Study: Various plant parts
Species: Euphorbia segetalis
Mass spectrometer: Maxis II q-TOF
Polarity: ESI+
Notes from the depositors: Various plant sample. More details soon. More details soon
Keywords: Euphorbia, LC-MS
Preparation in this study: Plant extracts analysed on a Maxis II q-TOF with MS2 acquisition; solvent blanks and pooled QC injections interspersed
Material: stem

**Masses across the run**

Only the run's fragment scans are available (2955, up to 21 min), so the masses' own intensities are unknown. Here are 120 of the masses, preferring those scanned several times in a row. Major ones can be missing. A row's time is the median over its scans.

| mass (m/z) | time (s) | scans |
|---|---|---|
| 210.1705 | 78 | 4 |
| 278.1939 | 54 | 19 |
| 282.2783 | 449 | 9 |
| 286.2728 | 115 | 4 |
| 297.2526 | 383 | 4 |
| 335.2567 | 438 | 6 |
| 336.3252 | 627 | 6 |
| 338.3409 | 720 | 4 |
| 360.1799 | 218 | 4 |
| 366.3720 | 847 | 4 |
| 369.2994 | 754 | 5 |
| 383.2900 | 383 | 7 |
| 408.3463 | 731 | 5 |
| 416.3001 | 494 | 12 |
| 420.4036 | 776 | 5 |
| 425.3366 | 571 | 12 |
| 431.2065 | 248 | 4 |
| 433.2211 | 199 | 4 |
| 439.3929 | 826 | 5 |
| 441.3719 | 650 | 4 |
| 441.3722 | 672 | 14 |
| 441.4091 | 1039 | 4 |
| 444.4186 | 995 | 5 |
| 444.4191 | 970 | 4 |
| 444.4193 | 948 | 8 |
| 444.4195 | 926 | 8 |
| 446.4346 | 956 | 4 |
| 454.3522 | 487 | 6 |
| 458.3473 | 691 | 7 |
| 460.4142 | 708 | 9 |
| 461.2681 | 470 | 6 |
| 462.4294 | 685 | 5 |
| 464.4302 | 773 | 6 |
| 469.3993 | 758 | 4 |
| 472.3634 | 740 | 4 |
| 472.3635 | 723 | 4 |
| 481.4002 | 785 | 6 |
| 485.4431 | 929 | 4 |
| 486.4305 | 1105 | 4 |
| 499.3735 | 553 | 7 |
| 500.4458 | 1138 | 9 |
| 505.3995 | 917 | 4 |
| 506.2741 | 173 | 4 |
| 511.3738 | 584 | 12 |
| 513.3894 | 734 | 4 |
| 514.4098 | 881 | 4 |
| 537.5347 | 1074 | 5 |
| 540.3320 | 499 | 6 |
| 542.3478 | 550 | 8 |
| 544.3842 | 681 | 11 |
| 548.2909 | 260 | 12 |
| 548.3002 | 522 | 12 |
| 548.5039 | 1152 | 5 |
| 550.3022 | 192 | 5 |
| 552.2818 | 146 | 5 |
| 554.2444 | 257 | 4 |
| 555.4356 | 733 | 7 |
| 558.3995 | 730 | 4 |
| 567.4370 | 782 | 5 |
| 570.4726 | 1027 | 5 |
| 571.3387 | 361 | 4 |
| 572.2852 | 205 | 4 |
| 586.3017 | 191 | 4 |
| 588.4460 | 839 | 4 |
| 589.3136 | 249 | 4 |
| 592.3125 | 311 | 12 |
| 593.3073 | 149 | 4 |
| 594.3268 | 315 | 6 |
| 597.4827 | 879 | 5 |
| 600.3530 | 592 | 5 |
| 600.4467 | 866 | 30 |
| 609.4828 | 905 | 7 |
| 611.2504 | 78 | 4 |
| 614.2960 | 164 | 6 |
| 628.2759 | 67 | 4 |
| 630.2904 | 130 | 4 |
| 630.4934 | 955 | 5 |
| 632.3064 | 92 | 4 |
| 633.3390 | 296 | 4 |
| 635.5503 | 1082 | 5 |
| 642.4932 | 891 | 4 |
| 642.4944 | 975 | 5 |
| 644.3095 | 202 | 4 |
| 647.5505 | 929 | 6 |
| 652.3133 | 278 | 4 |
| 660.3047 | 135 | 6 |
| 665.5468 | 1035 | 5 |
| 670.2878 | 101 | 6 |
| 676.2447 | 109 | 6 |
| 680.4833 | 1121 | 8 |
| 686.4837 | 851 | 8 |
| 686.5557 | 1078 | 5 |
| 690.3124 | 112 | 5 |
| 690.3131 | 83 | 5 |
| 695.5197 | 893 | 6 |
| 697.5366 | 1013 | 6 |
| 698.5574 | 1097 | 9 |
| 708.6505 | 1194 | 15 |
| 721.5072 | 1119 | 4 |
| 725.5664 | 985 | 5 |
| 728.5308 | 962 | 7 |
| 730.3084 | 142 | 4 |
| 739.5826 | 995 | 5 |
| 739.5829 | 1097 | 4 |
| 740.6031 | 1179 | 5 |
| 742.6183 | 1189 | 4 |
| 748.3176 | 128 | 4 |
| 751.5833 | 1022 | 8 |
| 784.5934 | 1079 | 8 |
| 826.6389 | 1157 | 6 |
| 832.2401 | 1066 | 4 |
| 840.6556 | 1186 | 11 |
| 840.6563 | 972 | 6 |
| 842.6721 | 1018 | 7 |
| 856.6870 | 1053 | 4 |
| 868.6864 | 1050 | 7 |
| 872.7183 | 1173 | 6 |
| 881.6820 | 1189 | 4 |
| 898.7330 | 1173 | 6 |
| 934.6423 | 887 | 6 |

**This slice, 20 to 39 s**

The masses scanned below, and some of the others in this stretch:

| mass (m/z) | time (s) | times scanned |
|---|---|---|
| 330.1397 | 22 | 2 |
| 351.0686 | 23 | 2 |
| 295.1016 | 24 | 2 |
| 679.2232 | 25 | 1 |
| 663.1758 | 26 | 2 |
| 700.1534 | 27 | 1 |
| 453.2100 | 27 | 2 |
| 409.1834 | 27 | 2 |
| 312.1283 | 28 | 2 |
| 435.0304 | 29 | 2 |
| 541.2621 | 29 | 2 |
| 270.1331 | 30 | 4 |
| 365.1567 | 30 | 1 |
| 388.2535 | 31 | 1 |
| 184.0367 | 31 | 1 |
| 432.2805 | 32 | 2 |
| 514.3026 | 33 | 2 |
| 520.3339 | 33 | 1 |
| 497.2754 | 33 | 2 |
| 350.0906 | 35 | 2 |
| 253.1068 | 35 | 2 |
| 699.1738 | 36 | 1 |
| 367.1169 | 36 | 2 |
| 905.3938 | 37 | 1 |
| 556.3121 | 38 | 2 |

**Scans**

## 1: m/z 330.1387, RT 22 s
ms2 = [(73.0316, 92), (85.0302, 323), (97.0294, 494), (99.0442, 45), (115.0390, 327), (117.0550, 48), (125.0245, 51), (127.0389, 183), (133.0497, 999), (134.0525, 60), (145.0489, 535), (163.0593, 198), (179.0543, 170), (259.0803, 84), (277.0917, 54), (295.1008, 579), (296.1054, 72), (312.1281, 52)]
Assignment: Composition C11H24NO10+; not identified further.
Peaks:
  312.1281 C11H22NO9+ (H2O lost)
  295.1008 C11H19O9+ (H2O + NH3 lost)
  277.0917 C11H17O8+ (2 H2O + NH3 lost)
  259.0803 C11H15O7+
  179.0543 C6H11O6+ (C5H13NO4 lost)
  163.0593 C6H11O5+ (C5H13NO5 lost)
  145.0489 C6H9O4+
  133.0497 C5H9O4+ (C6H15NO6 lost)
  127.0389 C6H7O3+
  125.0245 C6H5O3+
  117.0550 C5H9O3+
  115.0390 C5H7O3+
  99.0442 C5H7O2+
  97.0294 C5H5O2+

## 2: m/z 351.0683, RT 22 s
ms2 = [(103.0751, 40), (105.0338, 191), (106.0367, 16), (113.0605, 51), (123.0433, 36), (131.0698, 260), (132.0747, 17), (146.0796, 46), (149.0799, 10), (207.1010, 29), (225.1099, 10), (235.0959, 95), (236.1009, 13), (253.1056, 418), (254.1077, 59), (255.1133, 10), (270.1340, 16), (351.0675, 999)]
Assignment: Composition C11H20KO10+; not identified further. Another ion of the same compound would help confirm this.

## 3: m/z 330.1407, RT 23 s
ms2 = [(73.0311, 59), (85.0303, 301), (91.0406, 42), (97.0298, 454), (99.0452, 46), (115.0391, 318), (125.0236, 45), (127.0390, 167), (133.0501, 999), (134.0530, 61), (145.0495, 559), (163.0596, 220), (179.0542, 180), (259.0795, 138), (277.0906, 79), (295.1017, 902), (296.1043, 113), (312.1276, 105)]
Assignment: Ion C11H24NO10+, likely [M+NH4]+ of C11H20O10; structure open.
Peaks:
  312.1276 C11H22NO9+ (H2O lost)
  295.1017 C11H19O9+ (H2O + NH3 lost)
  277.0906 C11H17O8+ (2 H2O + NH3 lost)
  259.0795 C11H15O7+
  179.0542 C6H11O6+ (C5H13NO4 lost)
  163.0596 C6H11O5+ (C5H13NO5 lost)
  145.0495 C6H9O4+
  133.0501 C5H9O4+ (C6H15NO6 lost)
  127.0390 C6H7O3+
  125.0236 C6H5O3+
  115.0391 C5H7O3+
  99.0452 C5H7O2+
  97.0298 C5H5O2+
  91.0406 C3H7O3+

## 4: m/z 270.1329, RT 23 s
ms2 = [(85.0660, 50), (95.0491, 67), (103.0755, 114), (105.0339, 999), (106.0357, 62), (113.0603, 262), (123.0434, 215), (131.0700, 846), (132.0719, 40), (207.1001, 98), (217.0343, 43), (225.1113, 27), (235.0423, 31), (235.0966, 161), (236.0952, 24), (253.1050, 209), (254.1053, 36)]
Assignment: Ion C13H20NO5+, likely [M+NH4]+ of C13H16O5; structure open. Likely class: Benzene and substituted derivatives.
Peaks:
  253.1050 C13H17O5+ (NH3 lost)
  235.0966 C13H15O4+ (H2O + NH3 lost)
  207.1001 C12H15O3+ (CH5NO2 lost)
  131.0700 C6H11O3+ (C7H9NO2 lost)
  123.0434 C7H7O2+ (C6H13NO3 lost)
  113.0603 C6H9O2+ (C7H11NO3 lost)
  105.0339 C7H5O+ (C6H15NO4 lost)
  103.0755 C5H11O2+ (C8H9NO3 lost)
  95.0491 C6H7O+ (C7H13NO4 lost)
  85.0660 C5H9O+ (C8H11NO4 lost)

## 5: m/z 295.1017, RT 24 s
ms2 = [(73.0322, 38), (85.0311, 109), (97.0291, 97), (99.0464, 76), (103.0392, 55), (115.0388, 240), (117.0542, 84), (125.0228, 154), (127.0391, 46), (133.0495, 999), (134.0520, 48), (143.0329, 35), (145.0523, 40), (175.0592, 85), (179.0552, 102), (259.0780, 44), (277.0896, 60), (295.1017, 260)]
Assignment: Elutes with scan 3, and together they fit one molecule, C11H20O10, as [M+NH4]+ there and [M+H-H2O]+ here. So this ion is probably C11H19O9+.
Peaks:
  295.1017 C11H19O9+ precursor
  277.0896 C11H17O8+ (H2O lost)
  259.0780 C11H15O7+ (2 H2O lost)
  179.0552 C6H11O6+ (C5H8O3 lost)
  175.0592 C7H11O5+ (C4H8O4 lost)
  133.0495 C5H9O4+ (C6H10O5 lost)
  127.0391 C6H7O3+ (C5H12O6 lost)
  125.0228 C6H5O3+
  117.0542 C5H9O3+ (C6H10O6 lost)
  115.0388 C5H7O3+ (C6H12O6 lost)
  103.0392 C4H7O3+ (C7H12O6 lost)
  97.0291 C5H5O2+ (C6H14O7 lost)

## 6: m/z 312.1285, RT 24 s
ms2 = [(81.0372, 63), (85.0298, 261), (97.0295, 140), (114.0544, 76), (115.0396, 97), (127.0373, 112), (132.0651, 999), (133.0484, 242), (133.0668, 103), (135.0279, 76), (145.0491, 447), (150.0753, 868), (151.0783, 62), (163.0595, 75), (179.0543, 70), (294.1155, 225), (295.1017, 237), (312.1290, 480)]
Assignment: Ion C11H22NO9+, likely [M+H]+ of C11H21NO9; structure open.
Possible structures for C11H21NO9 [M+H]+ (probability):
  OCC1OC(OC2C(O)CNOC2CO)C(O)C(O)C1O, p=15%
  not listed, p=85%
Peaks:
  312.1290 C11H22NO9+ precursor
  295.1017 C11H19O9+ (NH3 lost)
  294.1155 C11H20NO8+ (H2O lost)
  179.0543 C6H11O6+ (C5H11NO3 lost)
  163.0595 C6H11O5+ (C5H11NO4 lost)
  150.0753 C5H12NO4+ (C6H10O5 lost)
  145.0491 C6H9O4+ (C5H13NO5 lost)
  135.0279 C4H7O5+ (C7H15NO4 lost)
  133.0484 C5H9O4+ (C6H13NO5 lost)
  132.0651 C5H10NO3+ (C6H12O6 lost)
  127.0373 C6H7O3+
  115.0396 C5H7O3+ (C6H15NO6 lost)
  114.0544 C5H8NO2+ (C6H14O7 lost)
  97.0295 C5H5O2+
  85.0298 C4H5O2+

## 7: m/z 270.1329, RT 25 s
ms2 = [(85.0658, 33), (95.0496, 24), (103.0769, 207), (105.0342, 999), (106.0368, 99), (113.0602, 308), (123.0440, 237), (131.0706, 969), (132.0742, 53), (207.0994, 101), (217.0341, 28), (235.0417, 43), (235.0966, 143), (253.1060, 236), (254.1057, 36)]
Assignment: Composition C13H20NO5+; not identified further. Likely class: Benzene and substituted derivatives.
Peaks:
  253.1060 C13H17O5+ (NH3 lost)
  235.0966 C13H15O4+ (H2O + NH3 lost)
  207.0994 C12H15O3+ (CH5NO2 lost)
  131.0706 C6H11O3+ (C7H9NO2 lost)
  123.0440 C7H7O2+ (C6H13NO3 lost)
  113.0602 C6H9O2+ (C7H11NO3 lost)
  105.0342 C7H5O+ (C6H15NO4 lost)
  103.0769 C5H11O2+ (C8H9NO3 lost)

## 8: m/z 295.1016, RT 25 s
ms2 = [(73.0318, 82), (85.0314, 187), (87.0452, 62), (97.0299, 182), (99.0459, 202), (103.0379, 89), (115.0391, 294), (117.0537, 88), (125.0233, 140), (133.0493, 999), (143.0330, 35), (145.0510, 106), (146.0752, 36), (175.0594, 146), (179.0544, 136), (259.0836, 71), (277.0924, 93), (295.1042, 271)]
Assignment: Appears at about the same time as scan 3, and together they fit one molecule, C11H20O10, as [M+NH4]+ there and [M+H-H2O]+ here. That would make the ion C11H19O9+.
Peaks:
  295.1042 C11H19O9+ precursor
  277.0924 C11H17O8+ (H2O lost)
  259.0836 C11H15O7+ (2 H2O lost)
  179.0544 C6H11O6+ (C5H8O3 lost)
  175.0594 C7H11O5+ (C4H8O4 lost)
  145.0510 C6H9O4+ (C5H10O5 lost)
  133.0493 C5H9O4+ (C6H10O5 lost)
  125.0233 C6H5O3+
  117.0537 C5H9O3+ (C6H10O6 lost)
  115.0391 C5H7O3+ (C6H12O6 lost)
  103.0379 C4H7O3+ (C7H12O6 lost)
  97.0299 C5H5O2+ (C6H14O7 lost)
  87.0452 C4H7O2+

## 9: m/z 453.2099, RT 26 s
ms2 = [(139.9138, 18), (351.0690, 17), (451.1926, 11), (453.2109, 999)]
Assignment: Ion formula probably C18H38KO10+. Another ion of the same compound would help confirm this.

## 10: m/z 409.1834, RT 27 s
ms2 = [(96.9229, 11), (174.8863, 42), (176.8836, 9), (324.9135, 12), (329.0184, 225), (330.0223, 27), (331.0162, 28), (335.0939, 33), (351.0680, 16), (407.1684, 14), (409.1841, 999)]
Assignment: Ion formula probably C16H34KO9+. Another ion of the same compound would help confirm this.

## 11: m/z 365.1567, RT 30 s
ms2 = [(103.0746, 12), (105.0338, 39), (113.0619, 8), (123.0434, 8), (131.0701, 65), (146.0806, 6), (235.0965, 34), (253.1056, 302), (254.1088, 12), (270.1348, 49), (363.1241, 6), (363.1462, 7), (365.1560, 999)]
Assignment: Ion formula probably C14H30KO8+. Another ion of the same compound would help confirm this.

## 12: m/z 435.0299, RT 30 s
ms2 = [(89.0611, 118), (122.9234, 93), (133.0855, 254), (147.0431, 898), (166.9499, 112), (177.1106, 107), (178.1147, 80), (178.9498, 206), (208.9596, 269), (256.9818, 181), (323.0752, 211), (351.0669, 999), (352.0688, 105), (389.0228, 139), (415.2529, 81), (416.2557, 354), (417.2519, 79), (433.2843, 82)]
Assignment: Losses from the precursor: CH2O2 to 389.0228. Small ions: 89.0611 C4H9O2+.

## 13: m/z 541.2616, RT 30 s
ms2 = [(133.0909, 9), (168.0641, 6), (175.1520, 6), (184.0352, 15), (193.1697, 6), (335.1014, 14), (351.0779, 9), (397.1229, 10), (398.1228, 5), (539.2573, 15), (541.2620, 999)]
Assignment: Composition C22H46KO12+; not identified further. Another ion of the same compound would help confirm this.

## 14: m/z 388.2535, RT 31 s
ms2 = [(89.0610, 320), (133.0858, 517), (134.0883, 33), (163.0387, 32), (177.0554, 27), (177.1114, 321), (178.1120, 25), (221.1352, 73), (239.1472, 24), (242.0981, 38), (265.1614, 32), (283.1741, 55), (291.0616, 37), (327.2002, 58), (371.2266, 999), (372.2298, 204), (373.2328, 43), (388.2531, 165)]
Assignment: [M+NH4]+ of C16H34O9, probably Octaethylene glycol, OCCOCCOCCOCCOCCOCCOCCOCCO. Likely class: Organooxygen compounds.
Possible structures for C16H34O9 [M+NH4]+ (probability):
  Octaethylene glycol, OCCOCCOCCOCCOCCOCCOCCOCCO, p=87%
  not listed, p=13%
Peaks:
  388.2531 C16H38NO9+ precursor
  371.2266 C16H35O9+ (NH3 lost)
  327.2002 C14H31O8+ (piece *OCCOCCOCCOCCOCCOCCOCCO)
  283.1741 C12H27O7+ (piece *OCCOCCOCCOCCOCCOCCO)
  177.1114 C8H17O4+ (piece *CCOCCOCCOCCO)
  133.0858 C6H13O3+ (piece *CCOCCOCCO)
  89.0610 C4H9O2+ (piece *CCOCCO)

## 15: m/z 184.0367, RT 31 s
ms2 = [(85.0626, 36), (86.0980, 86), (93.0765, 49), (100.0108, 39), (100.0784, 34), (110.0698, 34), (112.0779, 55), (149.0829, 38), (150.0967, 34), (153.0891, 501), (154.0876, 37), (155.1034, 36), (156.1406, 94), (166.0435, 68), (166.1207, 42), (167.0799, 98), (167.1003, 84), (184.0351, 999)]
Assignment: Unassigned.

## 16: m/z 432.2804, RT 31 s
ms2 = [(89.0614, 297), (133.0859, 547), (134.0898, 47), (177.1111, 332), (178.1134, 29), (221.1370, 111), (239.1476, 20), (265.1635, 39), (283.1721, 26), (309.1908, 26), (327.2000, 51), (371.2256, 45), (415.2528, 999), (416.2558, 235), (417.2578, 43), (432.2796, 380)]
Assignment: [M+NH4]+ of C18H38O10, probably Nonaethylene glycol, OCCOCCOCCOCCOCCOCCOCCOCCOCCO. Likely class: Organooxygen compounds.
Possible structures for C18H38O10 [M+NH4]+ (probability):
  Nonaethylene glycol, OCCOCCOCCOCCOCCOCCOCCOCCOCCO, p=87%
  not listed, p=13%
Peaks:
  432.2796 C18H42NO10+ precursor
  415.2528 C18H39O10+ (NH3 lost)
  371.2256 C16H35O9+ (piece *OCCOCCOCCOCCOCCOCCOCCOCCO)
  327.2000 C14H31O8+ (piece *OCCOCCOCCOCCOCCOCCOCCO)
  221.1370 C10H21O5+ (piece *CCOCCOCCOCCOCCO)
  177.1111 C8H17O4+ (piece *CCOCCOCCOCCO)
  133.0859 C6H13O3+ (piece *CCOCCOCCO)
  89.0614 C4H9O2+ (piece *CCOCCO)

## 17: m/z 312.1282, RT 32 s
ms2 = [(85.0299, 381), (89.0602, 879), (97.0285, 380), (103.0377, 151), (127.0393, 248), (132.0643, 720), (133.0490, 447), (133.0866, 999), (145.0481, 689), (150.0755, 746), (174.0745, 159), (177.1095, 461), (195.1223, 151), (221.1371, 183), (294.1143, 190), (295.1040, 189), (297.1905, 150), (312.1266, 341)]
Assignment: Ion formula probably C11H22NO9+.
Peaks:
  312.1266 C11H22NO9+ precursor
  295.1040 C11H19O9+ (NH3 lost)
  221.1371 C10H21O5+ (CHNO4 lost)
  195.1223 C8H19O5+ (C3H3NO4 lost)
  174.0745 C7H12NO4+ (C4H10O5 lost)
  150.0755 C5H12NO4+ (C6H10O5 lost)
  145.0481 C6H9O4+ (C5H13NO5 lost)
  133.0866 C6H13O3+ (C5H9NO6 lost)
  133.0490 C5H9O4+ (C6H13NO5 lost)
  132.0643 C5H10NO3+ (C6H12O6 lost)
  127.0393 C6H7O3+
  103.0377 C4H7O3+
  97.0285 C5H5O2+
  89.0602 C4H9O2+
  85.0299 C4H5O2+

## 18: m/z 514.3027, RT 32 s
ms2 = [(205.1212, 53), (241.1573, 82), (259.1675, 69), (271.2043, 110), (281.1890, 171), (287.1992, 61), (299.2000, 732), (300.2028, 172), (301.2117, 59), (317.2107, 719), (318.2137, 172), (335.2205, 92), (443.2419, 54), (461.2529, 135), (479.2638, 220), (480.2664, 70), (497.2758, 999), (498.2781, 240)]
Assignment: Ion C26H44NO9+, likely [M+NH4]+ of C26H40O9; structure open.
Peaks:
  497.2758 C26H41O9+ (NH3 lost)
  479.2638 C26H39O8+ (H2O + NH3 lost)
  461.2529 C26H37O7+ (2 H2O + NH3 lost)
  443.2419 C26H35O6+
  335.2205 C20H31O4+ (C6H13NO5 lost)
  317.2107 C20H29O3+ (C6H15NO6 lost)
  287.1992 C19H27O2+
  281.1890 C20H25O+
  271.2043 C19H27O+
  259.1675 C17H23O2+
  241.1573 C17H21O+
  205.1212 C13H17O2+

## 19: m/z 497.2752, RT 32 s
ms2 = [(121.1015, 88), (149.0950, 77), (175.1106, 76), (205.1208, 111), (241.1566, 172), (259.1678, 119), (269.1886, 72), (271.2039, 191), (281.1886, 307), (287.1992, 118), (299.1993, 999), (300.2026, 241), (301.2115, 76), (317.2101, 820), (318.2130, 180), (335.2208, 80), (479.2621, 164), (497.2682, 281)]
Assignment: Elutes with scan 18, and together they fit one molecule, C26H40O9, as [M+NH4]+ there and [M+H]+ here. The ion is then C26H41O9+.
Peaks:
  497.2682 C26H41O9+ precursor
  479.2621 C26H39O8+ (H2O lost)
  335.2208 C20H31O4+ (C6H10O5 lost)
  317.2101 C20H29O3+ (C6H12O6 lost)
  299.1993 C20H27O2+ (C6H14O7 lost)
  287.1992 C19H27O2+
  271.2039 C19H27O+
  269.1886 C19H25O+
  259.1678 C17H23O2+
  241.1566 C17H21O+
  205.1208 C13H17O2+
  175.1106 C12H15O+
  149.0950 C10H13O+
  121.1015 C9H13+

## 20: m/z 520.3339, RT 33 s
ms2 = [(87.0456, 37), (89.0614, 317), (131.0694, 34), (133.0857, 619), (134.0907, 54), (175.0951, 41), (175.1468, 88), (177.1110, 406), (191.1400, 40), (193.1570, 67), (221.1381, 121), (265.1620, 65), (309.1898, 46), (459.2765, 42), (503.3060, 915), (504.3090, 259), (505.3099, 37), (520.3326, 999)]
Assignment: [M+NH4]+ of C22H46O12, probably undecaethylene glycol, OCCOCCOCCOCCOCCOCCOCCOCCOCCOCCOCCO. Likely class: Organooxygen compounds.
Possible structures for C22H46O12 [M+NH4]+ (probability):
  undecaethylene glycol, OCCOCCOCCOCCOCCOCCOCCOCCOCCOCCOCCO, p=85%
  not listed, p=15%
Peaks:
  520.3326 C22H50NO12+ precursor
  503.3060 C22H47O12+ (NH3 lost)
  459.2765 C20H43O11+ (piece *OCCOCCOCCOCCOCCOCCOCCOCCOCCOCCO)
  265.1620 C12H25O6+ (piece *CCOCCOCCOCCOCCOCCO)
  221.1381 C10H21O5+ (piece *CCOCCOCCOCCOCCO)
  193.1570 C13H21O+
  177.1110 C8H17O4+ (piece *CCOCCOCCOCCO)
  175.1468 C13H19+
  175.0951 C8H15O4+
  133.0857 C6H13O3+ (piece *CCOCCOCCO)
  89.0614 C4H9O2+ (piece *CCOCCO)
  87.0456 C4H7O2+

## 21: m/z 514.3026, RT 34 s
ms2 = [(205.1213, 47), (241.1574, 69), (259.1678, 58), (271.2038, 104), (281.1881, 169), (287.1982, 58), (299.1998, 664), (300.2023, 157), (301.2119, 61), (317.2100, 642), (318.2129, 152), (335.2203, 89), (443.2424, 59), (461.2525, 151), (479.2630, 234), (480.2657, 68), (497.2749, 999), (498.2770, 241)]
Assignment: Ion C26H44NO9+, likely [M+NH4]+ of C26H40O9; structure open.
Peaks:
  497.2749 C26H41O9+ (NH3 lost)
  479.2630 C26H39O8+ (H2O + NH3 lost)
  461.2525 C26H37O7+ (2 H2O + NH3 lost)
  443.2424 C26H35O6+
  335.2203 C20H31O4+ (C6H13NO5 lost)
  317.2100 C20H29O3+ (C6H15NO6 lost)
  287.1982 C19H27O2+
  281.1881 C20H25O+
  271.2038 C19H27O+
  259.1678 C17H23O2+
  241.1574 C17H21O+
  205.1213 C13H17O2+

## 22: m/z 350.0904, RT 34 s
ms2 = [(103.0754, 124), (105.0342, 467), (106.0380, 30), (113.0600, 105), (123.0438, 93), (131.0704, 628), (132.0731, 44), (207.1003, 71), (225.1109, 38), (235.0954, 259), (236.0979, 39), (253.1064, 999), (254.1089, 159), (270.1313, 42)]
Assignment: Not annotated.

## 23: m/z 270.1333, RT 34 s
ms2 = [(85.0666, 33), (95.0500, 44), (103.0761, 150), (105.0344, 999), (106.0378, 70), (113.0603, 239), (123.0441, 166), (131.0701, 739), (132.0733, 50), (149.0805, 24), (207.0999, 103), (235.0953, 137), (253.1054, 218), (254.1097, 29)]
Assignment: Ion C13H20NO5+, likely [M+NH4]+ of C13H16O5; structure open. Likely class: Benzene and substituted derivatives.
Peaks:
  253.1054 C13H17O5+ (NH3 lost)
  235.0953 C13H15O4+ (H2O + NH3 lost)
  207.0999 C12H15O3+ (CH5NO2 lost)
  131.0701 C6H11O3+ (C7H9NO2 lost)
  123.0441 C7H7O2+ (C6H13NO3 lost)
  113.0603 C6H9O2+ (C7H11NO3 lost)
  105.0344 C7H5O+ (C6H15NO4 lost)
  103.0761 C5H11O2+ (C8H9NO3 lost)
  95.0500 C6H7O+ (C7H13NO4 lost)

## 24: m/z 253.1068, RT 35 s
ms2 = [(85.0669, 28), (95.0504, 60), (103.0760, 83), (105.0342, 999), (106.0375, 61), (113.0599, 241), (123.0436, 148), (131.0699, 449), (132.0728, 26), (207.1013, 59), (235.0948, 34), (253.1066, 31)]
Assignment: Composition C13H17O5+; not identified further. Likely class: Benzene and substituted derivatives.
Peaks:
  253.1066 C13H17O5+ precursor
  207.1013 C12H15O3+ (CH2O2 lost)
  131.0699 C6H11O3+ (C7H6O2 lost)
  123.0436 C7H7O2+ (C6H10O3 lost)
  113.0599 C6H9O2+ (C7H8O3 lost)
  105.0342 C7H5O+ (C6H12O4 lost)
  103.0760 C5H11O2+ (C8H6O3 lost)
  95.0504 C6H7O+ (C7H10O4 lost)

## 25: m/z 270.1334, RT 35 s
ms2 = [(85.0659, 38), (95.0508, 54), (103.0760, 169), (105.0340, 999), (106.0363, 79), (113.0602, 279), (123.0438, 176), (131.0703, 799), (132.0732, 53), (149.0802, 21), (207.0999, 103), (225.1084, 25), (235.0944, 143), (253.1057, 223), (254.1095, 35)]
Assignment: Ion C13H20NO5+, likely [M+NH4]+ of C13H16O5; structure open. Likely class: Benzene and substituted derivatives.
Peaks:
  253.1057 C13H17O5+ (NH3 lost)
  235.0944 C13H15O4+ (H2O + NH3 lost)
  207.0999 C12H15O3+ (CH5NO2 lost)
  131.0703 C6H11O3+ (C7H9NO2 lost)
  123.0438 C7H7O2+ (C6H13NO3 lost)
  113.0602 C6H9O2+ (C7H11NO3 lost)
  105.0340 C7H5O+ (C6H15NO4 lost)
  103.0760 C5H11O2+ (C8H9NO3 lost)
  95.0508 C6H7O+ (C7H13NO4 lost)

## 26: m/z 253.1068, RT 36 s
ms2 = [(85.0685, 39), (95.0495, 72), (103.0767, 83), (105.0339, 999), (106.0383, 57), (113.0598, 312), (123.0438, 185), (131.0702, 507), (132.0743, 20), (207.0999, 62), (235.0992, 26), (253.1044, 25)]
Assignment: Composition C13H17O5+; not identified further. Likely class: Benzene and substituted derivatives.
Peaks:
  253.1044 C13H17O5+ precursor
  207.0999 C12H15O3+ (CH2O2 lost)
  131.0702 C6H11O3+ (C7H6O2 lost)
  123.0438 C7H7O2+ (C6H10O3 lost)
  113.0598 C6H9O2+ (C7H8O3 lost)
  105.0339 C7H5O+ (C6H12O4 lost)
  103.0767 C5H11O2+ (C8H6O3 lost)
  95.0495 C6H7O+ (C7H10O4 lost)

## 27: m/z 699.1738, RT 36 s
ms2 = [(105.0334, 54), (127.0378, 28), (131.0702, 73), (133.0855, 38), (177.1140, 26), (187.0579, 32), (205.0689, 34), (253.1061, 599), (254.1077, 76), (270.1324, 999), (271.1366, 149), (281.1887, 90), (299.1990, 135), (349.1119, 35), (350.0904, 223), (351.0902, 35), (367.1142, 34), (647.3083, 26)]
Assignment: Formula candidates: C30H35O19+, score 0.44; C37H31O14+, score 0.15.

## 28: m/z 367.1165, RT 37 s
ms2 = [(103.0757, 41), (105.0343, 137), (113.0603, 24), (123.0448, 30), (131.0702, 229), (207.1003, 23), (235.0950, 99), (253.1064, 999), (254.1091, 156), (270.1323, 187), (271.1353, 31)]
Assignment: Formula candidates: C14H24O9P+, score 0.39.

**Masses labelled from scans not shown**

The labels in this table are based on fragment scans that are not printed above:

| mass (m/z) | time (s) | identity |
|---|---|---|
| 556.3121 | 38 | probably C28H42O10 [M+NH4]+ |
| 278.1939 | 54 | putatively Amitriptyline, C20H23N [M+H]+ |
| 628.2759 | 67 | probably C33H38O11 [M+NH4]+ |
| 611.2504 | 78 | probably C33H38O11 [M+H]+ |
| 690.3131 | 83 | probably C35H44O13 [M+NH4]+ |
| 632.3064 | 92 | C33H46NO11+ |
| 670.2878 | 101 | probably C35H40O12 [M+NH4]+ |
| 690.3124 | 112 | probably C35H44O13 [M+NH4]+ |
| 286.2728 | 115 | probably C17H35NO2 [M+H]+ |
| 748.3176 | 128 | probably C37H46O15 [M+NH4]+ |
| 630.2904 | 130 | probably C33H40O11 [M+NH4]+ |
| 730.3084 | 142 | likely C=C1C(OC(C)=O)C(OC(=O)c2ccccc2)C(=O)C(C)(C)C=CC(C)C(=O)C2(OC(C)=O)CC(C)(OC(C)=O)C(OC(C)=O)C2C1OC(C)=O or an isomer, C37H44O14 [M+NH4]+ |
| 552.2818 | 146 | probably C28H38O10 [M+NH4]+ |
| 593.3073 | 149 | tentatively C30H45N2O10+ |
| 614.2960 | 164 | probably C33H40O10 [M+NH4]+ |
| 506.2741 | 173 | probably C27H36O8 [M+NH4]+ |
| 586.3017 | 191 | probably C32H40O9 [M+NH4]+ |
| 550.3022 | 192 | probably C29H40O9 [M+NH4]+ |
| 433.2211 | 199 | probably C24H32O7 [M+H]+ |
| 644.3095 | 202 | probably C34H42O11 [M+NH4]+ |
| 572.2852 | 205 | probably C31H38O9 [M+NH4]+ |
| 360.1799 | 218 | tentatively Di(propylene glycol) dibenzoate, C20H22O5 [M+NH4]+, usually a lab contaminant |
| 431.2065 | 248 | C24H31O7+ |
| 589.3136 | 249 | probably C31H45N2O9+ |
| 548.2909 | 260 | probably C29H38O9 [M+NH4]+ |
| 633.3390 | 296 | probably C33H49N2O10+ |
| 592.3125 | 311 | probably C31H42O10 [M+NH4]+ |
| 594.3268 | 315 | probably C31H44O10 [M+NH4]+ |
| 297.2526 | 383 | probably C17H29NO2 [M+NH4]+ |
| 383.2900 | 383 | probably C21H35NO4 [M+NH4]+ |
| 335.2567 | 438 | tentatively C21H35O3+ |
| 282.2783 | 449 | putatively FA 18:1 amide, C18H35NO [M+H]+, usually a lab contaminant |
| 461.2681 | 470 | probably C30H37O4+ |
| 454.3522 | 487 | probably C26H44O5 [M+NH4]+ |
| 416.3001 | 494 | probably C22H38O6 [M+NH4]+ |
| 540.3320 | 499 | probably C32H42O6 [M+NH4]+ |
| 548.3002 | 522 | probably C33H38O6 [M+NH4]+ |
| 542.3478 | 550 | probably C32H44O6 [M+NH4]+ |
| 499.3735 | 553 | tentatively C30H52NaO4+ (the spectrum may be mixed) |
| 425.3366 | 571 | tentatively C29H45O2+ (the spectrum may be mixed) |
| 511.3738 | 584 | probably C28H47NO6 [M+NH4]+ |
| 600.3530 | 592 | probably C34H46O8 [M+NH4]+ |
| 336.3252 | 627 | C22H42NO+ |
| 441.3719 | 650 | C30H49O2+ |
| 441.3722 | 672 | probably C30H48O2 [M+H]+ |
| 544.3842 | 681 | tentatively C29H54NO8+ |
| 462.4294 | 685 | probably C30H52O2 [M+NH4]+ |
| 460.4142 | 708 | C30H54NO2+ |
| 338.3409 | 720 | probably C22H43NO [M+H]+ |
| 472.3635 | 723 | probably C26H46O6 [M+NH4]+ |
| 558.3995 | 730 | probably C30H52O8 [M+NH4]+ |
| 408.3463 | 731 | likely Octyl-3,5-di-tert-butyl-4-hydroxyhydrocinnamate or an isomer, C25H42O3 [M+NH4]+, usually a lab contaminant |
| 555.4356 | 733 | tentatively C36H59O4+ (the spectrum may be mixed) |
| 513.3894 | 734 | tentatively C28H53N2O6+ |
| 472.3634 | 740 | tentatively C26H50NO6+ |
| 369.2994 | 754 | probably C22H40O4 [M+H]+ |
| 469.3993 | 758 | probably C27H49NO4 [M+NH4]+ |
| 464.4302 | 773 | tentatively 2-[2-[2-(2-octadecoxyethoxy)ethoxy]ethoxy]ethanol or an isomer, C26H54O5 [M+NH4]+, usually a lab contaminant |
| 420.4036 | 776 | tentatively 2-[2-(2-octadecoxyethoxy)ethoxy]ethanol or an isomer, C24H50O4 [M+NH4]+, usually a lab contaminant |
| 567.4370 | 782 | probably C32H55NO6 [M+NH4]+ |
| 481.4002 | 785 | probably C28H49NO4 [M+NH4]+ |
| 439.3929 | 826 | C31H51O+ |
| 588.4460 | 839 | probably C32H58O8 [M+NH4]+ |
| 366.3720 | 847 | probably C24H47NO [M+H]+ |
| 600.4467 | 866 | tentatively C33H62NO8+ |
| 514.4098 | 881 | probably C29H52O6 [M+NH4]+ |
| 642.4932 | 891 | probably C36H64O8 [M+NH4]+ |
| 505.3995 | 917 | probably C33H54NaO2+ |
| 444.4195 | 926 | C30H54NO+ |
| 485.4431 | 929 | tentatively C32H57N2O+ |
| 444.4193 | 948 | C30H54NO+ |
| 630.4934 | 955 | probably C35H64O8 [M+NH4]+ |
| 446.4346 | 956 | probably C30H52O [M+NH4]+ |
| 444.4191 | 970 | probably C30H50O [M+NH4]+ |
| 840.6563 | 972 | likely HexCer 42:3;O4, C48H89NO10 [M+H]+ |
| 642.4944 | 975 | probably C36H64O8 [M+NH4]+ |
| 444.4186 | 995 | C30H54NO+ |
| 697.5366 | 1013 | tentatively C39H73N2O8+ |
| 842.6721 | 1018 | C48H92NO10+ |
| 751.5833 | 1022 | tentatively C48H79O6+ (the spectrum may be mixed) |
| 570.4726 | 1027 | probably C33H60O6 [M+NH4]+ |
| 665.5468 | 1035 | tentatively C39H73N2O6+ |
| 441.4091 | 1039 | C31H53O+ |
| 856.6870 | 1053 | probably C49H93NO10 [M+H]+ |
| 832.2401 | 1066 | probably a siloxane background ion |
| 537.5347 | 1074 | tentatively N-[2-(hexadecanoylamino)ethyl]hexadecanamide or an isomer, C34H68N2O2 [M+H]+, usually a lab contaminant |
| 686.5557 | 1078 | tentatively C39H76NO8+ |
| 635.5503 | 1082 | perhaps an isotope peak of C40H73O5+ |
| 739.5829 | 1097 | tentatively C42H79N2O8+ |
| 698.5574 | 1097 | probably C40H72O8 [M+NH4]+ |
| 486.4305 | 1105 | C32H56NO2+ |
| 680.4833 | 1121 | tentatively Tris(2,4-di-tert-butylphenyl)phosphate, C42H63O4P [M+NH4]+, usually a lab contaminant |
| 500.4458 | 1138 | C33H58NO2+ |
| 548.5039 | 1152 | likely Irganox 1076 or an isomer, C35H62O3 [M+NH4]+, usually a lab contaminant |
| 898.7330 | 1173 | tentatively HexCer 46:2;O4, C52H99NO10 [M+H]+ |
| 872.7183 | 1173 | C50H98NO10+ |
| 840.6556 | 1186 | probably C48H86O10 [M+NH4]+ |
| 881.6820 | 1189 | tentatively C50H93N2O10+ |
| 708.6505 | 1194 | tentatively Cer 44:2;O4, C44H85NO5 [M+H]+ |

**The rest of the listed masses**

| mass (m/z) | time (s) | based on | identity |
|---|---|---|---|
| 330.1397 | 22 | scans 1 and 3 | probably C11H20O10 [M+NH4]+ |
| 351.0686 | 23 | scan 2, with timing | probably [M+K]+ of the molecule that gives 330.1397 (C11H20O10) |
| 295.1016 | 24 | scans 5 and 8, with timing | probably [M+H-NH3]+ of the molecule that gives 312.1283 (C11H21NO9) |
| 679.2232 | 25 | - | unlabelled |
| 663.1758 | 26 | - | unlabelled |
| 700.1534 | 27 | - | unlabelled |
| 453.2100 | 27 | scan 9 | tentatively C18H38KO10+ |
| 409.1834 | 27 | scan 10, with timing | probably [M+K]+ of the molecule that gives 388.2535 (likely Octaethylene glycol), usually a lab contaminant |
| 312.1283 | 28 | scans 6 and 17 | probably C11H21NO9 [M+H]+ |
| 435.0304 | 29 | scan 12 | unlabelled |
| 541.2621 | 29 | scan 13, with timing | probably [M+K]+ of the molecule that gives 520.3339 (likely undecaethylene glycol), usually a lab contaminant |
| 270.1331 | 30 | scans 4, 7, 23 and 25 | probably C13H16O5 [M+NH4]+ |
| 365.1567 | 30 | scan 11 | tentatively C14H30KO8+ |
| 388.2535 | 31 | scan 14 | likely Octaethylene glycol, C16H34O9 [M+NH4]+, usually a lab contaminant |
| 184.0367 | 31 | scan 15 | unlabelled |
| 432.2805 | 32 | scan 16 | likely Nonaethylene glycol, C18H38O10 [M+NH4]+, usually a lab contaminant |
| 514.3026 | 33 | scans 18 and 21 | probably C26H40O9 [M+NH4]+ |
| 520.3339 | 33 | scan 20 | likely undecaethylene glycol, C22H46O12 [M+NH4]+, usually a lab contaminant |
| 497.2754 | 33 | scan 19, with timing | probably [M+H]+ of the molecule that gives 514.3026 (C26H40O9) |
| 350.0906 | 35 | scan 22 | unlabelled |
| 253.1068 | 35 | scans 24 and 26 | C13H17O5+ |
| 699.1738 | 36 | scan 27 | unlabelled |
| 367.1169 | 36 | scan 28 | unlabelled |
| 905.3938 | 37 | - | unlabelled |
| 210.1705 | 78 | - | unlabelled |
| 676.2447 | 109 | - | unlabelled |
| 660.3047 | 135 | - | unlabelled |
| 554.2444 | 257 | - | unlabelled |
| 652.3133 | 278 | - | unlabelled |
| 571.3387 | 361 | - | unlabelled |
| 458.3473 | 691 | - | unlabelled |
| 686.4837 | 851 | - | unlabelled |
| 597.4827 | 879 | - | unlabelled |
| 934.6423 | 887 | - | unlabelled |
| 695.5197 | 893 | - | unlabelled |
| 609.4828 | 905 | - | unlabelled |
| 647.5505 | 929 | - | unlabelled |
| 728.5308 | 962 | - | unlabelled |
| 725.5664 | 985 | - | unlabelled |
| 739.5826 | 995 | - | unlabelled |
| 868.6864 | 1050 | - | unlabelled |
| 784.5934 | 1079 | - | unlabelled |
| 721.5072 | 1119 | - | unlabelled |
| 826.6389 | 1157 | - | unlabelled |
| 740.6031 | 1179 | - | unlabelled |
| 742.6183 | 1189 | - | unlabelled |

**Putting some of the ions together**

- At 22 s, 2 masses probably come from one molecule, C11H20O10: 330.1397 [M+NH4]+ and 351.0686 [M+K]+.
- At 28 s, 2 masses probably come from one molecule, C11H21NO9: 312.1283 [M+H]+ and 295.1016 [M+H-NH3]+.
- At 31 s, 2 masses probably come from one molecule, likely Octaethylene glycol (C16H34O9), usually a lab contaminant: 388.2535 [M+NH4]+ and 409.1834 [M+K]+.
- At 33 s, 2 masses probably come from one molecule, C26H40O9: 514.3026 [M+NH4]+ and 497.2754 [M+H]+.
- At 33 s, 2 masses probably come from one molecule, likely undecaethylene glycol (C22H46O12), usually a lab contaminant: 520.3339 [M+NH4]+ and 541.2621 [M+K]+.